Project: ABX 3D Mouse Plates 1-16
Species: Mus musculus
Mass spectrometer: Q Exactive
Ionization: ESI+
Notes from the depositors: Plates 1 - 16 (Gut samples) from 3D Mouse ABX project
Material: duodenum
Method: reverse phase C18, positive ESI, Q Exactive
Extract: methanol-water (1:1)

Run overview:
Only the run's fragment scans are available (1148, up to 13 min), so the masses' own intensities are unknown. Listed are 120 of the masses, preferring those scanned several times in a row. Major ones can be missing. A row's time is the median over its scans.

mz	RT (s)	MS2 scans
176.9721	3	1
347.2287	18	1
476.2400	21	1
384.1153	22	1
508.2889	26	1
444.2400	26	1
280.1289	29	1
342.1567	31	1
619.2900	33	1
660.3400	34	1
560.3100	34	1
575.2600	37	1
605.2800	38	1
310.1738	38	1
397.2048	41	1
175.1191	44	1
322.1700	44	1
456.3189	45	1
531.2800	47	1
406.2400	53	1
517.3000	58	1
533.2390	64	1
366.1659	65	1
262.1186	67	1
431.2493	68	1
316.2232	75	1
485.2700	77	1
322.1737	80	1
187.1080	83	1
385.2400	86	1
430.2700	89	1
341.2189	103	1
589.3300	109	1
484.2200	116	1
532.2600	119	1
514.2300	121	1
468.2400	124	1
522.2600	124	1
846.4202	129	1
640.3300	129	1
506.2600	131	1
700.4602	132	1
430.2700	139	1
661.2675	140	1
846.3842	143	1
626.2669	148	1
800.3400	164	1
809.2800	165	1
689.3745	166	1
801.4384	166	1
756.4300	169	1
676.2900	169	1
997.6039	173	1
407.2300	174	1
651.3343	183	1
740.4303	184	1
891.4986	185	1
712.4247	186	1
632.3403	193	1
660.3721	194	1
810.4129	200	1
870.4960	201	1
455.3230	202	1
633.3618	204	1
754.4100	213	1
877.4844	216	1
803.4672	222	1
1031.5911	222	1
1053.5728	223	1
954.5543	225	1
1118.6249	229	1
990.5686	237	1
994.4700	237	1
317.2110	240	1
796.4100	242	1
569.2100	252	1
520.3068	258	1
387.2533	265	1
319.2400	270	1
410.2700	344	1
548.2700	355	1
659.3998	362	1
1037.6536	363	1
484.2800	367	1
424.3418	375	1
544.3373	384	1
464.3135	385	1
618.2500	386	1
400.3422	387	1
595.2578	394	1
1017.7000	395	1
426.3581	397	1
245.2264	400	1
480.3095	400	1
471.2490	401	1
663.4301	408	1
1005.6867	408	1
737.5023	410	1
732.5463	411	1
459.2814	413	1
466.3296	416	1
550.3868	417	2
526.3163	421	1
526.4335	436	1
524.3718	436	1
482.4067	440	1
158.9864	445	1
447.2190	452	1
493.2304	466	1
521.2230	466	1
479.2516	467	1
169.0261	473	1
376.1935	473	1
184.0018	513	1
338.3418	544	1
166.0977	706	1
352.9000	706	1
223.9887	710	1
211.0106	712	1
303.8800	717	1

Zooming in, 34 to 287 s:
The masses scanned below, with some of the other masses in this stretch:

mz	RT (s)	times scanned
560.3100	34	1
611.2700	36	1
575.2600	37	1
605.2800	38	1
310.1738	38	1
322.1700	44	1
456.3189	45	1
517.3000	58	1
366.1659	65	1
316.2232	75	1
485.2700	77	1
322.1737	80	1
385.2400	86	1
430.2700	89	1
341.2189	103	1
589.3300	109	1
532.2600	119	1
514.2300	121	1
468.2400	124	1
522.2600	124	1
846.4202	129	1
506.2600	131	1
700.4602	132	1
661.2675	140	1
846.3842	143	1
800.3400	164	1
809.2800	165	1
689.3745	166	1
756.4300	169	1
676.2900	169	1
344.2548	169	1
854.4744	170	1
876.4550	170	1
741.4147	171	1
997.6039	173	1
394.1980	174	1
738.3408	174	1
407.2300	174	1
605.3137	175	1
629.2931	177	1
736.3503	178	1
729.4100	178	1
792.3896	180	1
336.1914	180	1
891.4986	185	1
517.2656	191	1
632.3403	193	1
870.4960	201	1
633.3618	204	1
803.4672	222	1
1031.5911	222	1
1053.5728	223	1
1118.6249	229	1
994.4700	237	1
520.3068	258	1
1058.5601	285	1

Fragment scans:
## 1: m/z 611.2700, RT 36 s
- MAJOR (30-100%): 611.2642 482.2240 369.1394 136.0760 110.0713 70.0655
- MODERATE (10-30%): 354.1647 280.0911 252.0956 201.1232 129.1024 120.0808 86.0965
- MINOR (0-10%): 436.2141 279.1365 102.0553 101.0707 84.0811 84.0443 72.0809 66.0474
Small ions: 136.0760 C8H10NO+, 120.0808 C8H10N+, 110.0713 C5H8N3+, 102.0553 C4H8NO2+, 101.0707 C4H9N2O+, 86.0965 C5H12N+, 84.0811 C5H10N+, 84.0443 C4H6NO+, 72.0809 C4H10N+, 70.0655 C4H8N+. Often a marker: 136.0760 (tyrosine immonium), 120.0808 (phenylalanine immonium), 110.0713 (histidine immonium); isomers are possible.

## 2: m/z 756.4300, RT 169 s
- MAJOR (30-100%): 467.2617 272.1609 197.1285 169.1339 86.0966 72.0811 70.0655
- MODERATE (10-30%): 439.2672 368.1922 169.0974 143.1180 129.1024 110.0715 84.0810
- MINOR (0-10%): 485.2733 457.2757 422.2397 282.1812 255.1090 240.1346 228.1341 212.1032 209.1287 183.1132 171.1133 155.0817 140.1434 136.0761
Small ions: 171.1133 C8H15N2O2+, 169.1339 C9H17N2O+, 169.0974 C8H13N2O2+, 155.0817 C7H11N2O2+, 143.1180 C7H15N2O+, 140.1434 C9H18N+, 136.0761 C8H10NO+, 110.0715 C5H8N3+, 86.0966 C5H12N+, 84.0810 C5H10N+, 72.0811 C4H10N+, 70.0655 C4H8N+. Often a marker: 86.0966 (leucine or isoleucine immonium), 84.0810 (lysine or pipecolate immonium), 70.0655 (proline immonium); isomers are possible.

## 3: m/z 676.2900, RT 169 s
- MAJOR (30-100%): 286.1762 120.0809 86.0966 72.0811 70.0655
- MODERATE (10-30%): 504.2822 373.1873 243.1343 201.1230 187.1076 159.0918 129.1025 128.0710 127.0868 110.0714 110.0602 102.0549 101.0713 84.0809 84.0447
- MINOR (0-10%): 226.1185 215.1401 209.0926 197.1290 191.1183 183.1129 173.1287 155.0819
Small ions: 173.1287 C8H17N2O2+, 159.0918 C10H11N2+, 155.0819 C7H11N2O2+, 128.0710 C6H10NO2+, 127.0868 C6H11N2O+, 120.0809 C8H10N+, 110.0714 C5H8N3+, 110.0602 C6H8NO+, 102.0549 C4H8NO2+, 101.0713 C4H9N2O+, 86.0966 C5H12N+, 84.0809 C5H10N+, 84.0447 C4H6NO+, 72.0811 C4H10N+, 70.0655 C4H8N+. Often a marker: 120.0809 (phenylalanine immonium), 110.0714 (histidine immonium), 86.0966 (leucine or isoleucine immonium); isomers are possible.

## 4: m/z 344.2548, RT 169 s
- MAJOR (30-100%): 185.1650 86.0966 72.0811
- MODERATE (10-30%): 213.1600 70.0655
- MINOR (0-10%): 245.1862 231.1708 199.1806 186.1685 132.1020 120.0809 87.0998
C17H34N3O4+; most likely C17H33N3O4 as [M+H]+. No structure assigned. Estimated probability 0.99. Class: Polypeptides.
Ranked candidates for C17H33N3O4 [M+H]+:
  0.06 Val-Ile-Ile, CCC(C)C(NC(=O)C(NC(=O)C(N)C(C)C)C(C)CC)C(=O)O
  0.04 Val-Ile-Leu, CCC(C)C(NC(=O)C(N)C(C)C)C(=O)NC(CC(C)C)C(=O)O
  0.03 Val-Leu-Ile, CCC(C)C(NC(=O)C(CC(C)C)NC(=O)C(N)C(C)C)C(=O)O
  0.87 something else
Peaks:
  70.0655 = C4H8N+
  72.0811 = C4H10N+
  86.0966 = C5H12N+
  120.0809 = C8H10N+
  185.1650 = C10H21N2O+
  199.1806 = C11H23N2O+
  213.1600 = C11H21N2O2+
  231.1708 = C11H23N2O3+
  245.1862 = C12H25N2O3+ loss of C5H9NO

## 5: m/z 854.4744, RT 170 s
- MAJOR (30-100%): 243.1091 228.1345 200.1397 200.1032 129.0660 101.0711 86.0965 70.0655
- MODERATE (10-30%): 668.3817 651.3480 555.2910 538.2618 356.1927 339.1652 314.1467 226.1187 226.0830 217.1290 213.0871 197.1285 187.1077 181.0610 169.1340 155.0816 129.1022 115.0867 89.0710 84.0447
C37H64N11O12+; most likely C37H63N11O12 as [M+H]+. No structure assigned. Estimated probability 0.89.
Peaks:
  70.0655 = C4H8N+
  84.0447 = C4H6NO+
  86.0965 = C5H12N+
  89.0710 = C3H9N2O+
  101.0711 = C4H9N2O+
  115.0867 = C5H11N2O+
  129.0660 = C5H9N2O2+
  155.0816 = C7H11N2O2+
  169.1340 = C9H17N2O+
  181.0610 = C8H9N2O3+
  187.1077 = C8H15N2O3+
  197.1285 = C10H17N2O2+
  200.1032 = C8H14N3O3+
  200.1397 = C9H18N3O2+
  213.0871 = C9H13N2O4+
  217.1290 = C8H17N4O3+
  226.1187 = C10H16N3O3+
  228.1345 = C10H18N3O3+
  243.1091 = C9H15N4O4+
  668.3817 = C27H54N7O12+

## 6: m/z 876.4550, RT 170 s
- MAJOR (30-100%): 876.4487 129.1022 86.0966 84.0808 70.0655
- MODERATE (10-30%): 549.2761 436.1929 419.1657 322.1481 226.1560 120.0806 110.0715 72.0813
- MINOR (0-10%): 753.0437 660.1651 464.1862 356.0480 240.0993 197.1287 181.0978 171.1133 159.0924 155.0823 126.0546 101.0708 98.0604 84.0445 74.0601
Elutes with scan 5, and together they fit one molecule, C37H63N11O12, as [M+H]+ there and [M+Na]+ here. So this ion is probably C37H63N11NaO12+.
Peaks:
  70.0655 = C4H8N+
  72.0813 = C4H10N+
  74.0601 = C3H8NO+
  84.0445 = C4H6NO+
  84.0808 = C5H10N+
  86.0966 = C5H12N+
  98.0604 = C5H8NO+
  101.0708 = C4H9N2O+
  110.0715 = C5H8N3+
  120.0806 = C8H10N+
  126.0546 = C6H8NO2+
  155.0823 = C7H11N2O2+
  159.0924 = C10H11N2+
  171.1133 = C8H15N2O2+
  181.0978 = C9H13N2O2+
  197.1287 = C10H17N2O2+
  876.4487 = precursor

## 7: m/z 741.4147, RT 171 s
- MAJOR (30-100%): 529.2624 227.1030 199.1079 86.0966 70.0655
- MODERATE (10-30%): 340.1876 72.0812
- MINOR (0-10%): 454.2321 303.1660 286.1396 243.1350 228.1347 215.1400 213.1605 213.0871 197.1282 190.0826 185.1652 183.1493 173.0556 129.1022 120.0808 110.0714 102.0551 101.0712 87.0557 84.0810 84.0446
C33H57N8O11+; most likely C33H56N8O11 as [M+H]+. No structure assigned. Estimated probability 0.75. Class: Polypeptides.
Peaks:
  70.0655 = C4H8N+
  72.0812 = C4H10N+
  84.0446 = C4H6NO+
  84.0810 = C5H10N+
  86.0966 = C5H12N+
  102.0551 = C4H8NO2+
  110.0714 = C5H8N3+
  120.0808 = C8H10N+
  173.0556 = C6H9N2O4+
  185.1652 = C10H21N2O+
  190.0826 = C6H12N3O4+
  197.1282 = C10H17N2O2+
  199.1079 = C9H15N2O3+
  213.1605 = C11H21N2O2+
  227.1030 = C10H15N2O4+
  228.1347 = C10H18N3O3+
  303.1660 = C12H23N4O5+
  529.2624 = C22H37N6O9+

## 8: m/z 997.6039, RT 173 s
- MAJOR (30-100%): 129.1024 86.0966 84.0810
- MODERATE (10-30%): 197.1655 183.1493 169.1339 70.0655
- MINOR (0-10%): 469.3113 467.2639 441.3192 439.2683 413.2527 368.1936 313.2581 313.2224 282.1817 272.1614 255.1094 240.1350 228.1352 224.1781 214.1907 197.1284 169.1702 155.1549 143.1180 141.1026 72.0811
Ion formula probably C45H81N12O13+. Estimated probability 0.57.
Peaks:
  70.0655 = C4H8N+
  72.0811 = C4H10N+
  84.0810 = C5H10N+
  86.0966 = C5H12N+
  141.1026 = C7H13N2O+
  169.1339 = C9H17N2O+
  183.1493 = C10H19N2O+
  197.1284 = C10H17N2O2+
  197.1655 = C11H21N2O+
  228.1352 = C10H18N3O3+

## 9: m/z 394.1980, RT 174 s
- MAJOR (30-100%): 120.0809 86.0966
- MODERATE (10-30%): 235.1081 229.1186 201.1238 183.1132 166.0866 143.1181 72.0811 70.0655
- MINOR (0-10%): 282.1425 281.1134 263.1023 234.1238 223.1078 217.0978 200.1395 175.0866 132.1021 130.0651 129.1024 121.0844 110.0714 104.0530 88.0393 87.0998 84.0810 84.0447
C19H28N3O6+; most likely C19H27N3O6 as [M+H]+. No structure assigned. Estimated probability 0.98. Class: Polypeptides.
Ranked candidates for C19H27N3O6 [M+H]+:
  0.17 Asp-Phe-Ile, CCC(C)C(NC(=O)C(Cc1ccccc1)NC(=O)C(N)CC(=O)O)C(=O)O
  0.04 Asp-Ile-Phe, CCC(C)C(NC(=O)C(N)CC(=O)O)C(=O)NC(Cc1ccccc1)C(=O)O
  0.79 something else
Peaks:
  70.0655 = C4H8N+
  72.0811 = C4H10N+
  84.0447 = C4H6NO+
  84.0810 = C5H10N+
  86.0966 = C5H12N+
  110.0714 = C5H8N3+
  120.0809 = C8H10N+
  130.0651 = C9H8N+
  132.1021 = C6H14NO2+
  143.1181 = C7H15N2O+
  166.0866 = C9H12NO2+
  175.0866 = C10H11N2O+
  183.1132 = C9H15N2O2+
  200.1395 = C9H18N3O2+
  201.1238 = C9H17N2O3+
  217.0978 = C12H13N2O2+
  223.1078 = C11H15N2O3+
  229.1186 = C10H17N2O4+
  234.1238 = C12H16N3O2+
  235.1081 = C12H15N2O3+
  281.1134 = C13H17N2O5+

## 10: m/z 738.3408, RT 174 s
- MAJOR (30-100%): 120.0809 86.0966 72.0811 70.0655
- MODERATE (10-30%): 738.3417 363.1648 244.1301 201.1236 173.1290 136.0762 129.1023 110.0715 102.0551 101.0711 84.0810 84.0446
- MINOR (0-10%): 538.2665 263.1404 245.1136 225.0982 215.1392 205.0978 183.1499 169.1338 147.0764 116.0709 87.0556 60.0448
Ion formula probably C34H49N7NaO10+. This ion alone may not settle the call. Estimated probability 0.50.
Peaks:
  60.0448 = C2H6NO+
  70.0655 = C4H8N+
  72.0811 = C4H10N+
  84.0446 = C4H6NO+
  84.0810 = C5H10N+
  86.0966 = C5H12N+
  87.0556 = C3H7N2O+
  101.0711 = C4H9N2O+
  102.0551 = C4H8NO2+
  110.0715 = C5H8N3+
  116.0709 = C5H10NO2+
  120.0809 = C8H10N+
  136.0762 = C8H10NO+
  147.0764 = C5H11N2O3+
  169.1338 = C9H17N2O+
  173.1290 = C8H17N2O2+
  183.1499 = C10H19N2O+
  201.1236 = C9H17N2O3+
  205.0978 = C11H13N2O2+
  215.1392 = C10H19N2O3+
  738.3417 = precursor

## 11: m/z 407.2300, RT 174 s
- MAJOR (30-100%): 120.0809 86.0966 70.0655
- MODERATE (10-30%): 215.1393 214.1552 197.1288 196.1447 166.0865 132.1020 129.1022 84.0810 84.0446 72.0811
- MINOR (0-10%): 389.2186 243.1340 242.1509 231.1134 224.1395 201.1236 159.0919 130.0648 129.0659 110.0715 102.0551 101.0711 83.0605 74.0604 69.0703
Tentatively Gln-Leu-Phe, CC(C)CC(NC(=O)C(N)CCC(N)=O)C(=O)NC(Cc1ccccc1)C(=O)O or a related isomer (C20H30N4O5, [M+H]+). Estimated probability 0.52. Class: Polypeptides.
Peaks:
  70.0655 = C4H8N+
  72.0811 = C4H10N+
  74.0604 = C3H8NO+
  83.0605 = C4H7N2+
  84.0446 = C4H6NO+
  84.0810 = C5H10N+
  86.0966 = C5H12N+
  101.0711 = C4H9N2O+
  102.0551 = C4H8NO2+
  110.0715 = C5H8N3+
  120.0809 = C8H10N+
  129.0659 = C5H9N2O2+
  130.0648 = C9H8N+
  132.1020 = C6H14NO2+
  159.0919 = C10H11N2+
  166.0865 = C9H12NO2+
  196.1447 = C10H18N3O+
  197.1288 = C10H17N2O2+
  201.1236 = C9H17N2O3+
  214.1552 = C10H20N3O2+
  215.1393 = C10H19N2O3+
  224.1395 = C11H18N3O2+
  231.1134 = C13H15N2O2+
  242.1509 = C11H20N3O3+
  243.1340 = C11H19N2O4+
  389.2186 = C20H29N4O4+ loss of H2O

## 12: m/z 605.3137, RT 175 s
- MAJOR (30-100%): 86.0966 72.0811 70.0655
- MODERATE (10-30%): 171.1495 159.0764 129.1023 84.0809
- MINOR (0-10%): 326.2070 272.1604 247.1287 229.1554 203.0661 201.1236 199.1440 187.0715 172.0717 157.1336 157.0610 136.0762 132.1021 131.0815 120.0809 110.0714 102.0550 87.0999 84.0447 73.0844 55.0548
C25H45N6O11+; most likely C25H44N6O11 as [M+H]+. No structure assigned. A better scan would help confirm this. Estimated probability 0.75.
Peaks:
  55.0548 = C4H7+
  70.0655 = C4H8N+
  72.0811 = C4H10N+
  84.0447 = C4H6NO+
  84.0809 = C5H10N+
  86.0966 = C5H12N+
  102.0550 = C4H8NO2+
  110.0714 = C5H8N3+
  120.0809 = C8H10N+
  131.0815 = C5H11N2O2+
  132.1021 = C6H14NO2+
  136.0762 = C8H10NO+
  157.0610 = C6H9N2O3+
  157.1336 = C8H17N2O+
  159.0764 = C6H11N2O3+
  171.1495 = C9H19N2O+
  172.0717 = C6H10N3O3+
  187.0715 = C7H11N2O4+
  199.1440 = C10H19N2O2+
  201.1236 = C9H17N2O3+
  203.0661 = C7H11N2O5+
  229.1554 = C11H21N2O3+
  247.1287 = C10H19N2O5+
  272.1604 = C12H22N3O4+
  326.2070 = C16H28N3O4+

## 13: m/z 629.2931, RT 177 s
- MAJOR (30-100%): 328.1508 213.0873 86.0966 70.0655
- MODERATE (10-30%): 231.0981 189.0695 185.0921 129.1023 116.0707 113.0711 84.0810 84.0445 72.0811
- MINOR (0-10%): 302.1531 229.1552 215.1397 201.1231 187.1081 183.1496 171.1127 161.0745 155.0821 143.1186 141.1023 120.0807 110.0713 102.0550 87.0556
Ion formula probably C27H45N6O9S+. Estimated probability 0.83. Class: Polypeptides.
Peaks:
  70.0655 = C4H8N+
  72.0811 = C4H10N+
  84.0445 = C4H6NO+
  84.0810 = C5H10N+
  86.0966 = C5H12N+
  87.0556 = C3H7N2O+
  102.0550 = C4H8NO2+
  110.0713 = C5H8N3+
  113.0711 = C5H9N2O+
  116.0707 = C5H10NO2+
  120.0807 = C8H10N+
  141.1023 = C7H13N2O+
  143.1186 = C7H15N2O+
  155.0821 = C7H11N2O2+
  161.0745 = C6H13N2OS+
  171.1127 = C8H15N2O2+
  183.1496 = C10H19N2O+
  185.0921 = C8H13N2O3+
  187.1081 = C8H15N2O3+
  201.1231 = C9H17N2O3+
  213.0873 = C9H13N2O4+
  215.1397 = C10H19N2O3+
  229.1552 = C11H21N2O3+
  231.0981 = C9H15N2O5+
  328.1508 = C14H22N3O6+

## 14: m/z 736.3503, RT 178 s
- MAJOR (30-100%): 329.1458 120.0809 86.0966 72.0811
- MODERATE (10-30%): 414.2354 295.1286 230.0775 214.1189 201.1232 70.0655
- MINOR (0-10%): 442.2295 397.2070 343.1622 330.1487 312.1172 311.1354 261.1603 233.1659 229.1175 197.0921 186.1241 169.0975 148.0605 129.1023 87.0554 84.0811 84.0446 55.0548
C33H50N7O12+; most likely C33H49N7O12 as [M+H]+. No structure assigned. Estimated probability 0.72.
Ranked candidates for C33H49N7O12 [M+H]+:
  0.10 CCC(C)C(NC(=O)C(CC(=O)O)NC(=O)C(CC(N)=O)NC(=O)C(N)C(C)C)C(=O)NC(Cc1ccccc1)C(=O)NC(CCC(=O)O)C(=O)O (in silico)
  0.90 something else
Peaks:
  55.0548 = C4H7+
  70.0655 = C4H8N+
  72.0811 = C4H10N+
  86.0966 = C5H12N+
  120.0809 = C8H10N+
  169.0975 = C8H13N2O2+
  197.0921 = C9H13N2O3+
  201.1232 = C9H17N2O3+
  214.1189 = C9H16N3O3+
  230.0775 = C8H12N3O5+
  233.1659 = C14H21N2O+
  295.1286 = C14H19N2O5+
  343.1622 = C14H23N4O6+

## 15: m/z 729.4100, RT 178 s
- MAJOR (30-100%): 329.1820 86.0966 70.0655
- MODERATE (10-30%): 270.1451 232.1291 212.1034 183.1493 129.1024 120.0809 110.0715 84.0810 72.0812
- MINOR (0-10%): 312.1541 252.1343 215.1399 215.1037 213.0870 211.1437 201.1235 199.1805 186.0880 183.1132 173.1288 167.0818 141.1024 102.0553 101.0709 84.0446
Ion formula probably C32H57N8O11+. Estimated probability 0.61.
Peaks:
  70.0655 = C4H8N+
  72.0812 = C4H10N+
  84.0446 = C4H6NO+
  84.0810 = C5H10N+
  86.0966 = C5H12N+
  101.0709 = C4H9N2O+
  102.0553 = C4H8NO2+
  110.0715 = C5H8N3+
  120.0809 = C8H10N+
  141.1024 = C7H13N2O+
  167.0818 = C8H11N2O2+
  173.1288 = C8H17N2O2+
  183.1132 = C9H15N2O2+
  183.1493 = C10H19N2O+
  186.0880 = C7H12N3O3+
  199.1805 = C11H23N2O+
  201.1235 = C9H17N2O3+
  211.1437 = C11H19N2O2+
  212.1034 = C9H14N3O3+
  213.0870 = C9H13N2O4+
  215.1399 = C10H19N2O3+
  232.1291 = C9H18N3O4+
  252.1343 = C12H18N3O3+
  270.1451 = C12H20N3O4+

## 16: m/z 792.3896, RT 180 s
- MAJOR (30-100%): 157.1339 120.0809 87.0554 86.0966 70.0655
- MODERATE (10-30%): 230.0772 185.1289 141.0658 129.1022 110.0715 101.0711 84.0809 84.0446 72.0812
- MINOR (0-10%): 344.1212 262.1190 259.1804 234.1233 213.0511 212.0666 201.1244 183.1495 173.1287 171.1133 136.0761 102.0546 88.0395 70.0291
Small ions: 157.1339 C8H17N2O+, 141.0658 C6H9N2O2+, 136.0761 C8H10NO+, 120.0809 C8H10N+, 110.0715 C5H8N3+, 102.0546 C4H8NO2+, 101.0711 C4H9N2O+, 88.0395 C3H6NO2+, 87.0554 C3H7N2O+, 86.0966 C5H12N+, 84.0809 C5H10N+, 84.0446 C4H6NO+, 72.0812 C4H10N+, 70.0655 C4H8N+, 70.0291 C3H4NO+. Often a marker: 120.0809 (phenylalanine immonium), 110.0715 (histidine immonium), 86.0966 (leucine or isoleucine immonium); isomers are possible.

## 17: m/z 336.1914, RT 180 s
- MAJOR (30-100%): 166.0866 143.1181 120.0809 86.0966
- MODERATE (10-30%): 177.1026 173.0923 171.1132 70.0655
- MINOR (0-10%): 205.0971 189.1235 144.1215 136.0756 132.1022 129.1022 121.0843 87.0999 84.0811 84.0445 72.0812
Tentatively Gly-Leu-Phe, CC(C)CC(NC(=O)CN)C(=O)NC(Cc1ccccc1)C(=O)O or a related isomer (C17H25N3O4, [M+H]+). Estimated probability 0.52.
Ranked candidates for C17H25N3O4 [M+H]+:
  0.29 Gly-Leu-Phe, CC(C)CC(NC(=O)CN)C(=O)NC(Cc1ccccc1)C(=O)O
  0.05 Gly-Phe-Leu, CC(C)CC(NC(=O)C(Cc1ccccc1)NC(=O)CN)C(=O)O
  0.05 Gly-Phe-Ile, CCC(C)C(NC(=O)C(Cc1ccccc1)NC(=O)CN)C(=O)O
  0.05 Gly-Ile-Phe, CCC(C)C(NC(=O)CN)C(=O)NC(Cc1ccccc1)C(=O)O
  0.56 something else
Peaks:
  70.0655 = C4H8N+
  72.0812 = C4H10N+
  84.0445 = C4H6NO+
  84.0811 = C5H10N+
  86.0966 = C5H12N+
  120.0809 = C8H10N+
  136.0756 = C8H10NO+
  143.1181 = C7H15N2O+
  166.0866 = C9H12NO2+
  171.1132 = C8H15N2O2+
  173.0923 = C7H13N2O3+
  177.1026 = C10H13N2O+
  189.1235 = C8H17N2O3+
  205.0971 = C11H13N2O2+

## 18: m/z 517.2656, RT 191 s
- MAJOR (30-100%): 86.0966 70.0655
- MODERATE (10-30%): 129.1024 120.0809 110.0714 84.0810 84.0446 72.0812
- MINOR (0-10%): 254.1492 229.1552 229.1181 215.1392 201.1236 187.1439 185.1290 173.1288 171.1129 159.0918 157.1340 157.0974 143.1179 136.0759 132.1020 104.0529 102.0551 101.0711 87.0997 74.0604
Ion formula probably C26H37N4O7+. This ion alone may not settle the call. Estimated probability 0.74.
Peaks:
  70.0655 = C4H8N+
  72.0812 = C4H10N+
  74.0604 = C3H8NO+
  84.0446 = C4H6NO+
  84.0810 = C5H10N+
  86.0966 = C5H12N+
  101.0711 = C4H9N2O+
  102.0551 = C4H8NO2+
  110.0714 = C5H8N3+
  120.0809 = C8H10N+
  136.0759 = C8H10NO+
  143.1179 = C7H15N2O+
  157.0974 = C7H13N2O2+
  157.1340 = C8H17N2O+
  159.0918 = C10H11N2+
  173.1288 = C8H17N2O2+
  187.1439 = C9H19N2O2+
  201.1236 = C9H17N2O3+
  215.1392 = C10H19N2O3+
  229.1181 = C10H17N2O4+
  254.1492 = C12H20N3O3+

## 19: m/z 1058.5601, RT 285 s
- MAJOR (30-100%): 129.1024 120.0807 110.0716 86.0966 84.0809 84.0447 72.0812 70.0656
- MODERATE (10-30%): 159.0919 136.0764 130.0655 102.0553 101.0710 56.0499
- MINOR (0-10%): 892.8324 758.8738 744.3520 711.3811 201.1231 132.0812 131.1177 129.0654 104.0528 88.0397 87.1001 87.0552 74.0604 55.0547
Small ions: 159.0919 C10H11N2+, 136.0764 C8H10NO+, 130.0655 C9H8N+, 120.0807 C8H10N+, 110.0716 C5H8N3+, 102.0553 C4H8NO2+, 101.0710 C4H9N2O+, 87.0552 C3H7N2O+, 86.0966 C5H12N+, 84.0809 C5H10N+, 84.0447 C4H6NO+, 74.0604 C3H8NO+, 72.0812 C4H10N+, 70.0656 C4H8N+, 56.0499 C3H6N+. Often a marker: 159.0919 (tryptophan immonium), 136.0764 (tyrosine immonium), 120.0807 (phenylalanine immonium); isomers are possible.

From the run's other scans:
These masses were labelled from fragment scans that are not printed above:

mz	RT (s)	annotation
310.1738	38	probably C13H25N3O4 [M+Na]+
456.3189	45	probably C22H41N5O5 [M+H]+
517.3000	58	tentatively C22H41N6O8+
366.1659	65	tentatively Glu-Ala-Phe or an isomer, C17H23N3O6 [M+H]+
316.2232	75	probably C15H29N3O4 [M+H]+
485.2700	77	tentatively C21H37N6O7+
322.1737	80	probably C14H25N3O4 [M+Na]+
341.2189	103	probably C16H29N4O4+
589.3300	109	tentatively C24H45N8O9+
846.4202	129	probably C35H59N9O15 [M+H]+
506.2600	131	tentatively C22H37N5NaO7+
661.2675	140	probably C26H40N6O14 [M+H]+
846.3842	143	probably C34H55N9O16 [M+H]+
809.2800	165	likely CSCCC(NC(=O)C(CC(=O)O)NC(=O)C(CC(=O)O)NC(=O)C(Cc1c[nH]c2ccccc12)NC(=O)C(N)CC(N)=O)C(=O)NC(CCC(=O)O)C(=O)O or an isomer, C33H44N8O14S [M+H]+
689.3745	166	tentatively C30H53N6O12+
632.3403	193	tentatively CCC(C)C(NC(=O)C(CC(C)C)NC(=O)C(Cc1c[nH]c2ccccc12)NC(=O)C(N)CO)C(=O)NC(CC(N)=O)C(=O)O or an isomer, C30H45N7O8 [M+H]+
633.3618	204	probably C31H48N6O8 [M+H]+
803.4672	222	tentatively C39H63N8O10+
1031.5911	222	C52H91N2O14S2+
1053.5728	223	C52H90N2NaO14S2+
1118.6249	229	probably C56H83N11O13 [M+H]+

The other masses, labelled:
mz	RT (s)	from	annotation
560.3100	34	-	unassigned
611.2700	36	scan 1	unassigned
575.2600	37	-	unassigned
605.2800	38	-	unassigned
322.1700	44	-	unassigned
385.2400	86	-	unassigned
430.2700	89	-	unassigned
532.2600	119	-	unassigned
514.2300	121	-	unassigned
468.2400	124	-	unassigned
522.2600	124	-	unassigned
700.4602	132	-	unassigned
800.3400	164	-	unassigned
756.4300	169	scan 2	unassigned
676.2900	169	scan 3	unassigned
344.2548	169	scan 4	probably C17H33N3O4 [M+H]+
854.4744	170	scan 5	probably C37H63N11O12 [M+H]+
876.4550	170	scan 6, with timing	probably [M+Na]+ of the molecule that gives 854.4744 (C37H63N11O12)
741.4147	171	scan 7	probably C33H56N8O11 [M+H]+
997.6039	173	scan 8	tentatively C45H81N12O13+
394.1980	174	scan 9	probably C19H27N3O6 [M+H]+
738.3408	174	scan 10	tentatively C34H49N7NaO10+
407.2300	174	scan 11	tentatively Gln-Leu-Phe or an isomer, C20H30N4O5 [M+H]+
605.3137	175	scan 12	probably C25H44N6O11 [M+H]+
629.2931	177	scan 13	tentatively C27H45N6O9S+
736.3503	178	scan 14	probably C33H49N7O12 [M+H]+
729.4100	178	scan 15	tentatively C32H57N8O11+
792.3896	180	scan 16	unassigned
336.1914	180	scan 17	tentatively Gly-Leu-Phe or an isomer, C17H25N3O4 [M+H]+
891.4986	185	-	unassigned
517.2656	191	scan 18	tentatively C26H37N4O7+
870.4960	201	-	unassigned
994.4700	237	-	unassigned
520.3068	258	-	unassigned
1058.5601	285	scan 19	unassigned

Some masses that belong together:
- At 170 s, 2 masses probably come from one molecule, C37H63N11O12: 854.4744 [M+H]+ and 876.4550 [M+Na]+.